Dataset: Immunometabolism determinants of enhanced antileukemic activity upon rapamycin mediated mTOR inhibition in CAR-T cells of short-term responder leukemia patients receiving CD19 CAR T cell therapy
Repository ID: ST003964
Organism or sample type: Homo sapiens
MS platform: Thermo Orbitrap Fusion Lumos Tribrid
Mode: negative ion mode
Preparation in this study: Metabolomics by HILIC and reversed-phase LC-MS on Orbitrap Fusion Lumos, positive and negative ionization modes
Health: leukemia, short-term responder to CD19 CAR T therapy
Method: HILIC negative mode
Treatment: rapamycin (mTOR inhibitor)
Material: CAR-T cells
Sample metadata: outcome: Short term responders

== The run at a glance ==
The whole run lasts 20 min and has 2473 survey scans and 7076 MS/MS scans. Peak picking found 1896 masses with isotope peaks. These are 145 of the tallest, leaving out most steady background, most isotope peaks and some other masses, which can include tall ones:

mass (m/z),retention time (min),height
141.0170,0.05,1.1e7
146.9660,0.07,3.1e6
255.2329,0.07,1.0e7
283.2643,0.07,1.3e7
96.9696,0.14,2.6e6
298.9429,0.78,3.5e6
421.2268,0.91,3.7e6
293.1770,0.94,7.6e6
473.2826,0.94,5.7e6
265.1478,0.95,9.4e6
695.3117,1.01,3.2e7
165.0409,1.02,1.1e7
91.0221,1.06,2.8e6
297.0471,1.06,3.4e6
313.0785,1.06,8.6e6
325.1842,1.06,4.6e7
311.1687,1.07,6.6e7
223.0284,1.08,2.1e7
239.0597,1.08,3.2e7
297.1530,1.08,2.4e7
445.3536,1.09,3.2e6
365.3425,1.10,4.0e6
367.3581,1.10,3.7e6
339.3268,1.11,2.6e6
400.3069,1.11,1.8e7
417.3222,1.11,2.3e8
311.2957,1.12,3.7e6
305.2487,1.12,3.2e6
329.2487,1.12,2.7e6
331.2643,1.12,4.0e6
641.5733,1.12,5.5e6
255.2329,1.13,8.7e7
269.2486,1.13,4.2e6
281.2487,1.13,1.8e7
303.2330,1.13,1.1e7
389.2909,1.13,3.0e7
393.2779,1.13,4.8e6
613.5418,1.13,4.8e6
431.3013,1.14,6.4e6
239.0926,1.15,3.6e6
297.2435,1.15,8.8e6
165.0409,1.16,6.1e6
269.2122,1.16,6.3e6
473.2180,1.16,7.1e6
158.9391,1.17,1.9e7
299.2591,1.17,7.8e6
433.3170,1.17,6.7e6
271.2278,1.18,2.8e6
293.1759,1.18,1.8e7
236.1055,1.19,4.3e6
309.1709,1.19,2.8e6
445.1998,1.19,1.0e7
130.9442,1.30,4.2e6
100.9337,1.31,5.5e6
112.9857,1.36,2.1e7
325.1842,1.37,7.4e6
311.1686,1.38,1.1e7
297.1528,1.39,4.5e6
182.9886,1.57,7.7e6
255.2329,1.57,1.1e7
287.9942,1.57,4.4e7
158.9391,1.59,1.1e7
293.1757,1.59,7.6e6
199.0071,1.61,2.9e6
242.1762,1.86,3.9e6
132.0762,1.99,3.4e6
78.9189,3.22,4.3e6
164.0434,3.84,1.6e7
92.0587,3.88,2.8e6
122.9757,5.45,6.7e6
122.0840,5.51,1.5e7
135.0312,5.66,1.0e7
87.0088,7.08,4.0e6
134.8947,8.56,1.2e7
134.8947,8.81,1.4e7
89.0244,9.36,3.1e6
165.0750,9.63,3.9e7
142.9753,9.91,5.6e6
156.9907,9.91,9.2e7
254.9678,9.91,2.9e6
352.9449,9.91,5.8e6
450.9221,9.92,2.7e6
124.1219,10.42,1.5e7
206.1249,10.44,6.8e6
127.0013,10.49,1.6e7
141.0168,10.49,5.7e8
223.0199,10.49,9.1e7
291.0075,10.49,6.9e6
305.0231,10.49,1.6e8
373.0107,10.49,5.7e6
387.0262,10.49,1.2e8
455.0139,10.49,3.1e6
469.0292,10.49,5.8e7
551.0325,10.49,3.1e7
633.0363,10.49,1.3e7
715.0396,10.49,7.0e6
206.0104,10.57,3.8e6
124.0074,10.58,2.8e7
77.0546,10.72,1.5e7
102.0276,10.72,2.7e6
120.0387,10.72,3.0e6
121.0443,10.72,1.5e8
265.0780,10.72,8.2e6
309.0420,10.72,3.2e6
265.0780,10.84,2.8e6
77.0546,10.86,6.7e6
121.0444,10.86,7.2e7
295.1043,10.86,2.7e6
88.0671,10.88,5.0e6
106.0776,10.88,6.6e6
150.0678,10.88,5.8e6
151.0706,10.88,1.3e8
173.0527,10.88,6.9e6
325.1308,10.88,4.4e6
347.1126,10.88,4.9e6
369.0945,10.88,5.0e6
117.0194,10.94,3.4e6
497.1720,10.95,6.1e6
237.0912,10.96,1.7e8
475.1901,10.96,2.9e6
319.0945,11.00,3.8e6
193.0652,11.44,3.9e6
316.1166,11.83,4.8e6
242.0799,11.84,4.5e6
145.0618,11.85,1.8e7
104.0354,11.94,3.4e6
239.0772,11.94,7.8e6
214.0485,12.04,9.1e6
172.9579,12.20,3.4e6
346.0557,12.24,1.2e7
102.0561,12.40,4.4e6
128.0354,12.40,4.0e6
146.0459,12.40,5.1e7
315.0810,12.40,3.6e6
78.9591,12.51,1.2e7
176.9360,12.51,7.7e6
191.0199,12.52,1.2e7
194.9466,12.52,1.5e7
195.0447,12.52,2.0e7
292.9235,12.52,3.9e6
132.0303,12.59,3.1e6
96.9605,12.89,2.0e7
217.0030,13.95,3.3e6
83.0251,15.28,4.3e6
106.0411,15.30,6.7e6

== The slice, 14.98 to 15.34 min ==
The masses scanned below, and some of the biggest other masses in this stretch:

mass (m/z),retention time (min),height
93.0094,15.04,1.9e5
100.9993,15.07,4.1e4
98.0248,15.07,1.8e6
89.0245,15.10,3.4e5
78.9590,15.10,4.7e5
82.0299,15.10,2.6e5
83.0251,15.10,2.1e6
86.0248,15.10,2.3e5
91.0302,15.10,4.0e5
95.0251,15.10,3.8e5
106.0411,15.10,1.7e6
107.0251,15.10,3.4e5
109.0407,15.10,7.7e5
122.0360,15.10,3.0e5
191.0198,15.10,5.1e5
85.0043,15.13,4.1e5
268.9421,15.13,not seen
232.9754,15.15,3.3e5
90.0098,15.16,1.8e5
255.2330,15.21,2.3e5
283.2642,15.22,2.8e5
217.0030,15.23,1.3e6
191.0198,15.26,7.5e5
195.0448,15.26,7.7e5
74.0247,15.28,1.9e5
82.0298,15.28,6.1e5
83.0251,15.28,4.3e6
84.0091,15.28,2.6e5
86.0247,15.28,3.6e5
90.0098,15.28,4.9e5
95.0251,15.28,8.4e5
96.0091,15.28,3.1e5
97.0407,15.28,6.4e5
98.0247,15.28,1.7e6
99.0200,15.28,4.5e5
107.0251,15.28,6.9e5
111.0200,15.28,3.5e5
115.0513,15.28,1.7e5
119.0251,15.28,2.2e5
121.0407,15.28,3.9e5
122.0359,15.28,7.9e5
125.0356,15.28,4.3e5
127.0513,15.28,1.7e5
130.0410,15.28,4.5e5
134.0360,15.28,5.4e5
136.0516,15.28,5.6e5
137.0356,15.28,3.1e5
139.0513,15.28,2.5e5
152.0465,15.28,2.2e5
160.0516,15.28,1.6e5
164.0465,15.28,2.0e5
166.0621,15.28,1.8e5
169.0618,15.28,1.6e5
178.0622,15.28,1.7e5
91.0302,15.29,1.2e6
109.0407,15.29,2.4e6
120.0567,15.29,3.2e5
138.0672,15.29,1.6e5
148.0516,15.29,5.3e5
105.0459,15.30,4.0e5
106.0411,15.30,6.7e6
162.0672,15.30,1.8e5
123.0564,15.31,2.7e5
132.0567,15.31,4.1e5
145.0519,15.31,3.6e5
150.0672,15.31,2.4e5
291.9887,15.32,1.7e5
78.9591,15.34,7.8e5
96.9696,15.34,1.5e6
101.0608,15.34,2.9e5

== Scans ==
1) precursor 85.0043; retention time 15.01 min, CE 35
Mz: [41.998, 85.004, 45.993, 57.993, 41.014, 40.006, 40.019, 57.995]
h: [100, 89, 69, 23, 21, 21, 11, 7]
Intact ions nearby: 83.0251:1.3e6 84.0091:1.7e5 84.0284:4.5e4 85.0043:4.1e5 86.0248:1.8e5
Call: Ion formula C2HN2O2-; adduct and structure open.
Assigned peaks:
- m/z 41.998 CNO- (HNCO lost)
- m/z 57.993 CNO2- (HCN lost)
- m/z 85.004 C2HN2O2- precursor

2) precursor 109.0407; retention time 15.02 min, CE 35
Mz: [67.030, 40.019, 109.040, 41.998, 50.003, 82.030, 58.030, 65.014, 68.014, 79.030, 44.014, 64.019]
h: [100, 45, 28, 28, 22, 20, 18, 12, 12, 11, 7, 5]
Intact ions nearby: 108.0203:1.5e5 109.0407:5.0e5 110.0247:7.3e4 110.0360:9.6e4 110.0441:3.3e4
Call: Ion C5H5N2O-, likely [M-H]- of C5H6N2O; structure open.
Assigned peaks:
- m/z 40.019 C2H2N- (C3H3NO lost)
- m/z 41.998 CNO- (C4H5N lost)
- m/z 44.014 CH2NO- (C4H3N lost)
- m/z 50.003 C3N- (C2H5NO lost)
- m/z 64.019 C4H2N- (CH3NO lost)
- m/z 65.014 C3HN2- (C2H4O lost)
- m/z 67.030 C3H3N2- (C2H2O lost)
- m/z 68.014 C3H2NO- (C2H3N lost)
- m/z 79.030 C4H3N2- (CH2O lost)
- m/z 82.030 C4H4NO- (HCN lost)
- m/z 109.040 C5H5N2O- precursor
Ranked candidates for C5H6N2O [M-H]-:
- 0.48 N-[(Z)-2-cyanoethenyl]acetamide, CC(=O)NC=CC#N
- 0.08 N-(1-cyanoethenyl)acetamide, C=C(C#N)NC(C)=O
- 0.44 not listed

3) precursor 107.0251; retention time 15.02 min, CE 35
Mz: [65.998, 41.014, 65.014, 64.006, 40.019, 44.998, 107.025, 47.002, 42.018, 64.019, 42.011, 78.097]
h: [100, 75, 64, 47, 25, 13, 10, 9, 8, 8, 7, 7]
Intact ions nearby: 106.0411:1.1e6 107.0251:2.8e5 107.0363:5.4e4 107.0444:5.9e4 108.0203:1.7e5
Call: Ion formula C5H3N2O-; adduct and structure open.
Assigned peaks:
- m/z 40.019 C2H2N- (C3HNO lost)
- m/z 64.006 C3N2-•
- m/z 64.019 C4H2N- (HNCO lost)
- m/z 65.014 C3HN2- (C2H2O lost)
- m/z 65.998 C3NO- (C2H3N lost)
- m/z 107.025 C5H3N2O- precursor

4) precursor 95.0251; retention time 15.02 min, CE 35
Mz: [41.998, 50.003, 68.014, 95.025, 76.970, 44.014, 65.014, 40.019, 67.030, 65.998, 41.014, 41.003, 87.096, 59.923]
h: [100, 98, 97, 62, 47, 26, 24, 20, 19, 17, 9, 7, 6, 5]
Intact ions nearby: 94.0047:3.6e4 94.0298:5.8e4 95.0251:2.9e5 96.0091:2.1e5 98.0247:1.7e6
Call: Ion C4H3N2O-, likely [M-H]- of C4H4N2O; structure open.
Assigned peaks:
- m/z 40.019 C2H2N- (C2HNO lost)
- m/z 41.003 C2HO- (C2H2N2 lost)
- m/z 41.998 CNO- (C3H3N lost)
- m/z 50.003 C3N- (CH3NO lost)
- m/z 65.014 C3HN2- (CH2O lost)
- m/z 65.998 C3NO- (CH3N lost)
- m/z 67.030 C3H3N2- (CO lost)
- m/z 68.014 C3H2NO- (HCN lost)
- m/z 95.025 C4H3N2O- precursor
Ranked candidates for C4H4N2O [M-H]-:
- 0.12 N-(2-cyanoethenyl)formamide, N#CC=CNC=O
- 0.05 1H-pyrimidin-6-one, O=c1ccnc[nH]1
- 0.03 OC=C1C=NN=C1
- 0.80 not listed

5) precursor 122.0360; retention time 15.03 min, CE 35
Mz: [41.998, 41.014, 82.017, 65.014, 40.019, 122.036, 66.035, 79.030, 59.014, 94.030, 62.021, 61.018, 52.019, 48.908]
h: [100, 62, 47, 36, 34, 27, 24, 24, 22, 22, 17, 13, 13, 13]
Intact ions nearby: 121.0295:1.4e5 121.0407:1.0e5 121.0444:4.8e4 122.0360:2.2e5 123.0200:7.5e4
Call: Ion C5H4N3O-, likely [M-H]- of C5H5N3O; structure open.
Assigned peaks:
- m/z 40.019 C2H2N- (C3H2N2O lost)
- m/z 41.998 CNO- (C4H4N2 lost)
- m/z 52.019 C3H2N- (C2H2N2O lost)
- m/z 65.014 C3HN2- (C2H3NO lost)
- m/z 66.035 C4H4N- (CN2O lost)
- m/z 79.030 C4H3N2- (HNCO lost)
- m/z 82.017 C3H2N2O-•
- m/z 122.036 C5H4N3O- precursor
Ranked candidates for C5H5N3O [M-H]-:
- 0.14 3-(1,2,4-oxadiazol-5-yl)propanenitrile, N#CCCc1ncno1
- 0.10 2-(2-oxo-1H-imidazol-3-yl)acetonitrile, N#CCn1cc[nH]c1=O
- 0.06 N#CCc1cc(=O)[nH][nH]1 (in silico)
- 0.70 not listed

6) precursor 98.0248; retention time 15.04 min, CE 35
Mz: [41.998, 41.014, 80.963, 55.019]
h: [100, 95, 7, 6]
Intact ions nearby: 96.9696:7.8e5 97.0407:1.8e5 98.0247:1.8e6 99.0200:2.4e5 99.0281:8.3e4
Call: Ion formula C4H4NO2-; adduct and structure open.
Assigned peaks:
- m/z 41.998 CNO- (C3H4O lost)
- m/z 55.019 C3H3O- (HNCO lost)

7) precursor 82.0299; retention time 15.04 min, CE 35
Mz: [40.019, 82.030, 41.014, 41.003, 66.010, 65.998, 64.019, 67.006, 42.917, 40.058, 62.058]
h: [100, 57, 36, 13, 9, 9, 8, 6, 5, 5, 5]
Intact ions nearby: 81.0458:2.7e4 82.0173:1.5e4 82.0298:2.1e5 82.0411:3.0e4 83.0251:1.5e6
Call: Comes out with scan 2, whose fragments include this mass, so it may be a piece broken off in the ion source. Without that clue: Ion C4H4NO-, likely [M-H]- of C4H5NO; structure open.
Assigned peaks:
- m/z 40.019 C2H2N- (C2H2O lost)
- m/z 41.003 C2HO- (C2H3N lost)
- m/z 64.019 C4H2N- (H2O lost)
- m/z 65.998 C3NO- (CH4 lost)
- m/z 82.030 C4H4NO- precursor
Ranked candidates for C4H5NO [M-H]-:
- 0.43 3-oxobutanenitrile, CC(=O)CC#N
- 0.57 not listed

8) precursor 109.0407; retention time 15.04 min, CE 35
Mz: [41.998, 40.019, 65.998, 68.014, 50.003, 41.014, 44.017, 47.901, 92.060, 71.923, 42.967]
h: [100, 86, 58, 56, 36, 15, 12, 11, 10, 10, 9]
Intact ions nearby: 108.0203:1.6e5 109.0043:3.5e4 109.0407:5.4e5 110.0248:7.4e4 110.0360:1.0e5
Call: Ion C5H5N2O-, likely [M-H]- of C5H6N2O; structure open.
Assigned peaks:
- m/z 40.019 C2H2N- (C3H3NO lost)
- m/z 41.998 CNO- (C4H5N lost)
- m/z 50.003 C3N- (C2H5NO lost)
- m/z 65.998 C3NO- (C2H5N lost)
- m/z 68.014 C3H2NO- (C2H3N lost)
Ranked candidates for C5H6N2O [M-H]-:
- 0.07 2-amino-1H-pyridin-4-one, Nc1cc(=O)cc[nH]1
- 0.05 2-methyl-1H-pyrimidin-6-one, Cc1nccc(=O)[nH]1
- 0.88 not listed

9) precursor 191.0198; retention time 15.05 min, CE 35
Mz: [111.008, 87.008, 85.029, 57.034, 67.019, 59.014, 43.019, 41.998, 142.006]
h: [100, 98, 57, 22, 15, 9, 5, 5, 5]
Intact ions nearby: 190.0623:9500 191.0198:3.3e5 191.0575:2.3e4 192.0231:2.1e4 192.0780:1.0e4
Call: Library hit: Citric acid; C6H8O7; [M-H]-; O=C(O)CC(O)(CC(=O)O)C(=O)O.
Assigned peaks:
- m/z 57.034 C3H5O-
- m/z 59.014 C2H3O2- acetate or sugar cross-ring ion
- m/z 67.019 C4H3O-
- m/z 85.029 C4H5O2-
- m/z 87.008 C3H3O3-
- m/z 111.008 C5H3O3- (CH4O4 lost)

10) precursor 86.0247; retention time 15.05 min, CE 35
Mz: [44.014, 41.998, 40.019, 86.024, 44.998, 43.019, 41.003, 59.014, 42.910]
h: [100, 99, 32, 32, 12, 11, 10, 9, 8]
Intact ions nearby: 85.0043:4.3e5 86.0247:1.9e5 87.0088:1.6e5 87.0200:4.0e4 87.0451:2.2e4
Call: Ion formula C3H4NO2-; adduct and structure open.
Assigned peaks:
- m/z 40.019 C2H2N- (CH2O2 lost)
- m/z 41.003 C2HO- (CH3NO lost)
- m/z 41.998 CNO- (C2H4O lost)
- m/z 43.019 C2H3O- (HNCO lost)
- m/z 44.014 CH2NO- (C2H2O lost)
- m/z 44.998 CHO2- (C2H3N lost)
- m/z 59.014 C2H3O2- (HCN lost)
- m/z 86.024 C3H4NO2- precursor

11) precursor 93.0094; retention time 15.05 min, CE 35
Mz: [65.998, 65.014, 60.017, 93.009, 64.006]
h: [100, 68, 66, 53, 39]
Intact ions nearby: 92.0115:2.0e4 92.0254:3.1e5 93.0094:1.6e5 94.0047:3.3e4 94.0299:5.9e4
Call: Ion C4HN2O-, likely [M-H]- of C4H2N2O; structure open.
Assigned peaks:
- m/z 64.006 C3N2-•
- m/z 65.014 C3HN2- (CO lost)
- m/z 65.998 C3NO- (HCN lost)
- m/z 93.009 C4HN2O- precursor
Ranked candidates for C4H2N2O [M-H]-:
- 0.31 2-(hydroxymethylidene)propanedinitrile, N#CC(C#N)=CO
- 0.69 not listed

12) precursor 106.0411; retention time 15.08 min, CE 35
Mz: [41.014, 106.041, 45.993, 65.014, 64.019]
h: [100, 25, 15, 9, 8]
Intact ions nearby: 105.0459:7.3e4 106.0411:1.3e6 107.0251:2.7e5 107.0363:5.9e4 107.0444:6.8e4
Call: Ion C5H4N3-, likely [M-H]- of C5H5N3; structure open.
Assigned peaks:
- m/z 64.019 C4H2N- (CH2N2 lost)
- m/z 65.014 C3HN2- (C2H3N lost)
- m/z 106.041 C5H4N3- precursor
Ranked candidates for C5H5N3 [M-H]-:
- 0.20 5-ethynyl-1H-imidazol-2-amine, C#Cc1cnc(N)[nH]1
- 0.04 CC(CC#N)=NC#N (in silico)
- 0.76 not listed

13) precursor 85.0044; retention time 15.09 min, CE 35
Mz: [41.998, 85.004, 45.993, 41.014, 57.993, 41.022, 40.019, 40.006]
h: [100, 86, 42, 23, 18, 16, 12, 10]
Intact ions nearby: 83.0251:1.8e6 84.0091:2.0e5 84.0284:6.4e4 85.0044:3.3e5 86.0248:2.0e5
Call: Ion formula C2HN2O2-; adduct and structure open.
Assigned peaks:
- m/z 41.998 CNO- (HNCO lost)
- m/z 57.993 CNO2- (HCN lost)
- m/z 85.004 C2HN2O2- precursor

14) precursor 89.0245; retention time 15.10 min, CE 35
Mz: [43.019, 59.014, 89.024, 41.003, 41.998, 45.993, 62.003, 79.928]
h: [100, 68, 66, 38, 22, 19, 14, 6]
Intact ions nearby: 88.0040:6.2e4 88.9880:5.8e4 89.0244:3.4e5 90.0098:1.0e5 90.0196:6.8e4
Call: Ion formula C3H5O3-; adduct and structure open.
Assigned peaks:
- m/z 41.003 C2HO- (CH4O2 lost)
- m/z 43.019 C2H3O- (CH2O2 lost)
- m/z 59.014 C2H3O2- (CH2O lost)
- m/z 89.024 C3H5O3- precursor

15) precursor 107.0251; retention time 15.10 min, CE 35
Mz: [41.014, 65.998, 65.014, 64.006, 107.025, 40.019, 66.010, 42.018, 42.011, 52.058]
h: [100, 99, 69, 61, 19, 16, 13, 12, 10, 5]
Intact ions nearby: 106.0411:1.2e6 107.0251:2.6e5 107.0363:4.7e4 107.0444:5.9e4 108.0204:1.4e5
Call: Ion formula C5H3N2O-; adduct and structure open.
Assigned peaks:
- m/z 40.019 C2H2N- (C3HNO lost)
- m/z 64.006 C3N2-•
- m/z 65.014 C3HN2- (C2H2O lost)
- m/z 65.998 C3NO- (C2H3N lost)
- m/z 107.025 C5H3N2O- precursor

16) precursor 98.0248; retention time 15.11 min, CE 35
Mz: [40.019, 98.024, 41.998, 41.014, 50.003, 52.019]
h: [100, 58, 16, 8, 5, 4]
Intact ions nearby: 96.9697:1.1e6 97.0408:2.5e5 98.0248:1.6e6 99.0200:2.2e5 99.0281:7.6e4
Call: Ion formula C4H4NO2-; adduct and structure open.
Assigned peaks:
- m/z 40.019 C2H2N- (C2H2O2 lost)
- m/z 41.998 CNO- (C3H4O lost)
- m/z 50.003 C3N- (CH4O2 lost)
- m/z 52.019 C3H2N- (CH2O2 lost)
- m/z 98.024 C4H4NO2- precursor

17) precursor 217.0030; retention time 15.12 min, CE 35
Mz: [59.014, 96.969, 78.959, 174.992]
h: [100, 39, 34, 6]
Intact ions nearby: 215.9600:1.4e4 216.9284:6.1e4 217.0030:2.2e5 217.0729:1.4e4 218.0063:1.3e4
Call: Formula candidates: C4H11O6P2-, score 0.42. Low-mass fragments fit 59.014 C2H3O2-.

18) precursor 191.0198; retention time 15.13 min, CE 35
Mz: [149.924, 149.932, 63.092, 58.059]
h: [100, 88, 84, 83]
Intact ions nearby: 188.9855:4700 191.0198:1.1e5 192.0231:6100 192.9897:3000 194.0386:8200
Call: Tentative composition C6H7O7-. Much of the strong signal is not assigned to this ion.

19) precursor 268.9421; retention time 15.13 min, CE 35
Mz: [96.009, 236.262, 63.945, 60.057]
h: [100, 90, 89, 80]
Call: Likely inorganic or metal-containing ion. A better scan would help confirm this.

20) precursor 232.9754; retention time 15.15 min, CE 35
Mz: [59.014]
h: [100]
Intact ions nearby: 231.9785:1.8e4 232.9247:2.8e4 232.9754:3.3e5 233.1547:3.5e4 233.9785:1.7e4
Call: Formula candidates: C7H5O7S-, score 0.27. Low-mass fragments fit 59.014 C2H3O2-.

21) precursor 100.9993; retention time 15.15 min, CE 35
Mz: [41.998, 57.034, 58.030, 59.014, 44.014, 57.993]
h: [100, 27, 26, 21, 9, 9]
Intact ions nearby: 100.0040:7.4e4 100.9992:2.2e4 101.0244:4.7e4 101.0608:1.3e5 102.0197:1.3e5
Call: Tentative composition C2HN2O3-. The spectrum may be mixed.
Assigned peaks:
- m/z 41.998 CNO- (CHNO2 lost)
- m/z 57.993 CNO2- (HNCO lost)
Ranked candidates for C2H2N2O3 [M-H]-:
- 0.20 1,2,4-oxadiazolidine-3,5-dione, O=c1[nH]oc(=O)[nH]1
- 0.05 cyano carbamoperoxoate, N#COOC(N)=O
- 0.75 not listed

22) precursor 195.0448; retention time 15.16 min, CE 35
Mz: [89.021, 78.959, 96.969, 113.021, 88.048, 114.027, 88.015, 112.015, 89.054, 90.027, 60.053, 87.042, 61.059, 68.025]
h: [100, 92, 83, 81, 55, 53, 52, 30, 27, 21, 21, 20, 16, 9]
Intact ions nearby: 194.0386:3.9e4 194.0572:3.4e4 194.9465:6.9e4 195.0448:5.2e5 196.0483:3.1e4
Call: Low-mass fragments fit 68.025 C2H2N3-.

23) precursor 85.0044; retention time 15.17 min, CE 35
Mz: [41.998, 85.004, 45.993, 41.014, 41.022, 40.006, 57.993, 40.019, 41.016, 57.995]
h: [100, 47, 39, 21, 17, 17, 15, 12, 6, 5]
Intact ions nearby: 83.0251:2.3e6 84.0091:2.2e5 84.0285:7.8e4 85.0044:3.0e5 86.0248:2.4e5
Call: Ion formula C2HN2O2-; adduct and structure open.
Assigned peaks:
- m/z 41.998 CNO- (HNCO lost)
- m/z 57.993 CNO2- (HCN lost)
- m/z 85.004 C2HN2O2- precursor

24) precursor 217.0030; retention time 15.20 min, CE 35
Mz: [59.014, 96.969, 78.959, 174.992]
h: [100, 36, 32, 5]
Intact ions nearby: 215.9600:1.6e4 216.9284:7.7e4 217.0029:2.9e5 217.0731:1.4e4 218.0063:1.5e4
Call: Formula candidates: C4H11O6P2-, score 0.39. Low-mass fragments fit 59.014 C2H3O2-.

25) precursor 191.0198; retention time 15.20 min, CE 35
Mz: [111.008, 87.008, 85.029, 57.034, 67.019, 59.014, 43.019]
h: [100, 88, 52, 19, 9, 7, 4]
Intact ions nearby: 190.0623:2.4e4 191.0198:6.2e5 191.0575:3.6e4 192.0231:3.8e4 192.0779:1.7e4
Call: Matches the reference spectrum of Citric acid. Formula C6H8O7, ion [M-H]-, structure O=C(O)CC(O)(CC(=O)O)C(=O)O.
Assigned peaks:
- m/z 43.019 C2H3O-
- m/z 57.034 C3H5O-
- m/z 59.014 C2H3O2- acetate or sugar cross-ring ion
- m/z 67.019 C4H3O-
- m/z 85.029 C4H5O2-
- m/z 87.008 C3H3O3-
- m/z 111.008 C5H3O3- (CH4O4 lost)

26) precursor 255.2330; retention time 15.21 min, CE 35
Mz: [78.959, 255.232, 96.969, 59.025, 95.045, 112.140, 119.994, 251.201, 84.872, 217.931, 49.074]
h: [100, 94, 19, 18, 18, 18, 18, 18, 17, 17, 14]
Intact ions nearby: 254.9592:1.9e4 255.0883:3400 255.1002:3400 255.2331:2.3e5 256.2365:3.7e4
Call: Tentative composition C16H31O2-. Much of the strong signal is not assigned to this ion.

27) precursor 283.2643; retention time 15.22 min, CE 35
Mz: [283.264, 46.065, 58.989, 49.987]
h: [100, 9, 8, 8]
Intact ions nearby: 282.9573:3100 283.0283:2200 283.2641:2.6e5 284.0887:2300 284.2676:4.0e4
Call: Ion formula C18H35O2-; adduct and structure open.

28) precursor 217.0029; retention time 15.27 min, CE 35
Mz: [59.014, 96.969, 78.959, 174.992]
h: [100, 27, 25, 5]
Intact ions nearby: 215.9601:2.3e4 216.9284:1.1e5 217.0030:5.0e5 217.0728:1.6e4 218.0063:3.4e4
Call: Formula candidates: C4H11O6P2-, score 0.41. Low-mass fragments fit 59.014 C2H3O2-.

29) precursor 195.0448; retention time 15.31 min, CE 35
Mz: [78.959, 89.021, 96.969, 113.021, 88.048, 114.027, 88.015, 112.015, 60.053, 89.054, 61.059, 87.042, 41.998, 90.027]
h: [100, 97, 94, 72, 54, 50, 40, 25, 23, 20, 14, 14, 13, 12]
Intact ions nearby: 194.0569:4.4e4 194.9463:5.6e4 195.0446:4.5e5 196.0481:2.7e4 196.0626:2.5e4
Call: Unassigned.

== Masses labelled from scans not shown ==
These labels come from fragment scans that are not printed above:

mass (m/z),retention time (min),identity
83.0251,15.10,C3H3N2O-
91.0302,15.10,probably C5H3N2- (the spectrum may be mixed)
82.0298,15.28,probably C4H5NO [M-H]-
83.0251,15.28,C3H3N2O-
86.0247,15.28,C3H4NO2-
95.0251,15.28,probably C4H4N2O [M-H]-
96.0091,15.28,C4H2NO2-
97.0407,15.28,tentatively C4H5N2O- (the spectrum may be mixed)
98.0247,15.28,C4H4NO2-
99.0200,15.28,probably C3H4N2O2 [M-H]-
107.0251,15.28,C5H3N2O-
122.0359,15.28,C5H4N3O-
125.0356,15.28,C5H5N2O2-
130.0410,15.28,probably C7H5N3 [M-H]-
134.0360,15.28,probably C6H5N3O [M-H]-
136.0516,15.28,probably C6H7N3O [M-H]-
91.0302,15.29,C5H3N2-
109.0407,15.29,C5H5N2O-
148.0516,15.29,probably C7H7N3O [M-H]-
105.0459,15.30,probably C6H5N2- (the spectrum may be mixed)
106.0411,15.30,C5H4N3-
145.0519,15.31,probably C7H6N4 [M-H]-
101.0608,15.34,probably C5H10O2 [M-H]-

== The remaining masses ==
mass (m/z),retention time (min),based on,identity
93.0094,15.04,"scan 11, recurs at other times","probably C4H2N2O [M-H]- (perhaps background, or a peak's tail)"
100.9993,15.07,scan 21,tentatively C2HN2O3- (the spectrum may be mixed)
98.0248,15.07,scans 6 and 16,C4H4NO2-
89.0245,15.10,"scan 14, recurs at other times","C3H5O3- (perhaps background, or a peak's tail)"
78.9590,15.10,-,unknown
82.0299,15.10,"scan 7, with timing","C4H4NO-, probably an in-source fragment of the molecule that gives 109.0407 (C5H6N2O)"
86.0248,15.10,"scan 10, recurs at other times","C3H4NO2- (perhaps background, or a peak's tail)"
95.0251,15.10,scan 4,probably C4H4N2O [M-H]-
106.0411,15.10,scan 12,probably C5H5N3 [M-H]-
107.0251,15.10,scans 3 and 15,C5H3N2O-
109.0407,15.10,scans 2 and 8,probably C5H6N2O [M-H]-
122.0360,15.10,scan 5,probably C5H5N3O [M-H]-
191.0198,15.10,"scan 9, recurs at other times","putatively Citric acid, C6H8O7 [M-H]- (perhaps background, or a peak's tail)"
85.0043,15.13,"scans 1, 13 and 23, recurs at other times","C2HN2O2- (perhaps background, or a peak's tail)"
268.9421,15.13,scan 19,"probably an inorganic or metal-containing ion (not in the survey scan, so doubtful)"
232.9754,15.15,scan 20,unknown
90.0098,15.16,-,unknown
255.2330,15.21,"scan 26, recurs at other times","tentatively C16H31O2- (the spectrum may be mixed) (perhaps background, or a peak's tail)"
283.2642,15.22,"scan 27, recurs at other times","probably C18H35O2- (perhaps background, or a peak's tail)"
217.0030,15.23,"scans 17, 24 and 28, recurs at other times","unknown (perhaps background, or a peak's tail)"
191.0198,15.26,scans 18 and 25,"putatively Citric acid, C6H8O7 [M-H]-"
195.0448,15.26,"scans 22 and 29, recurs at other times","unknown (perhaps background, or a peak's tail)"
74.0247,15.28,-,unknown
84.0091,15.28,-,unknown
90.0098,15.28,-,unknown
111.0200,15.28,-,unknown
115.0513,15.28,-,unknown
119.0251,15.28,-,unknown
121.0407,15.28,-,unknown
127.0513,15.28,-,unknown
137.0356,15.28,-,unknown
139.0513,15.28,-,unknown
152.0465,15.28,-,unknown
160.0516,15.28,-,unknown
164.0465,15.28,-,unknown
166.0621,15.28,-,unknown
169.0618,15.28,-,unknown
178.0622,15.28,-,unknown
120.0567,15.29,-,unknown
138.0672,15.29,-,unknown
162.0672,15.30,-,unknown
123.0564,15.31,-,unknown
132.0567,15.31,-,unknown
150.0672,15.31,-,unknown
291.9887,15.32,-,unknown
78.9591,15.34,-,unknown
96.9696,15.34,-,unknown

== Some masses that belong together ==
- At 15.10 min, 2 masses probably come from one molecule, C5H6N2O: 109.0407 [M-H]- and 82.0299 fragment.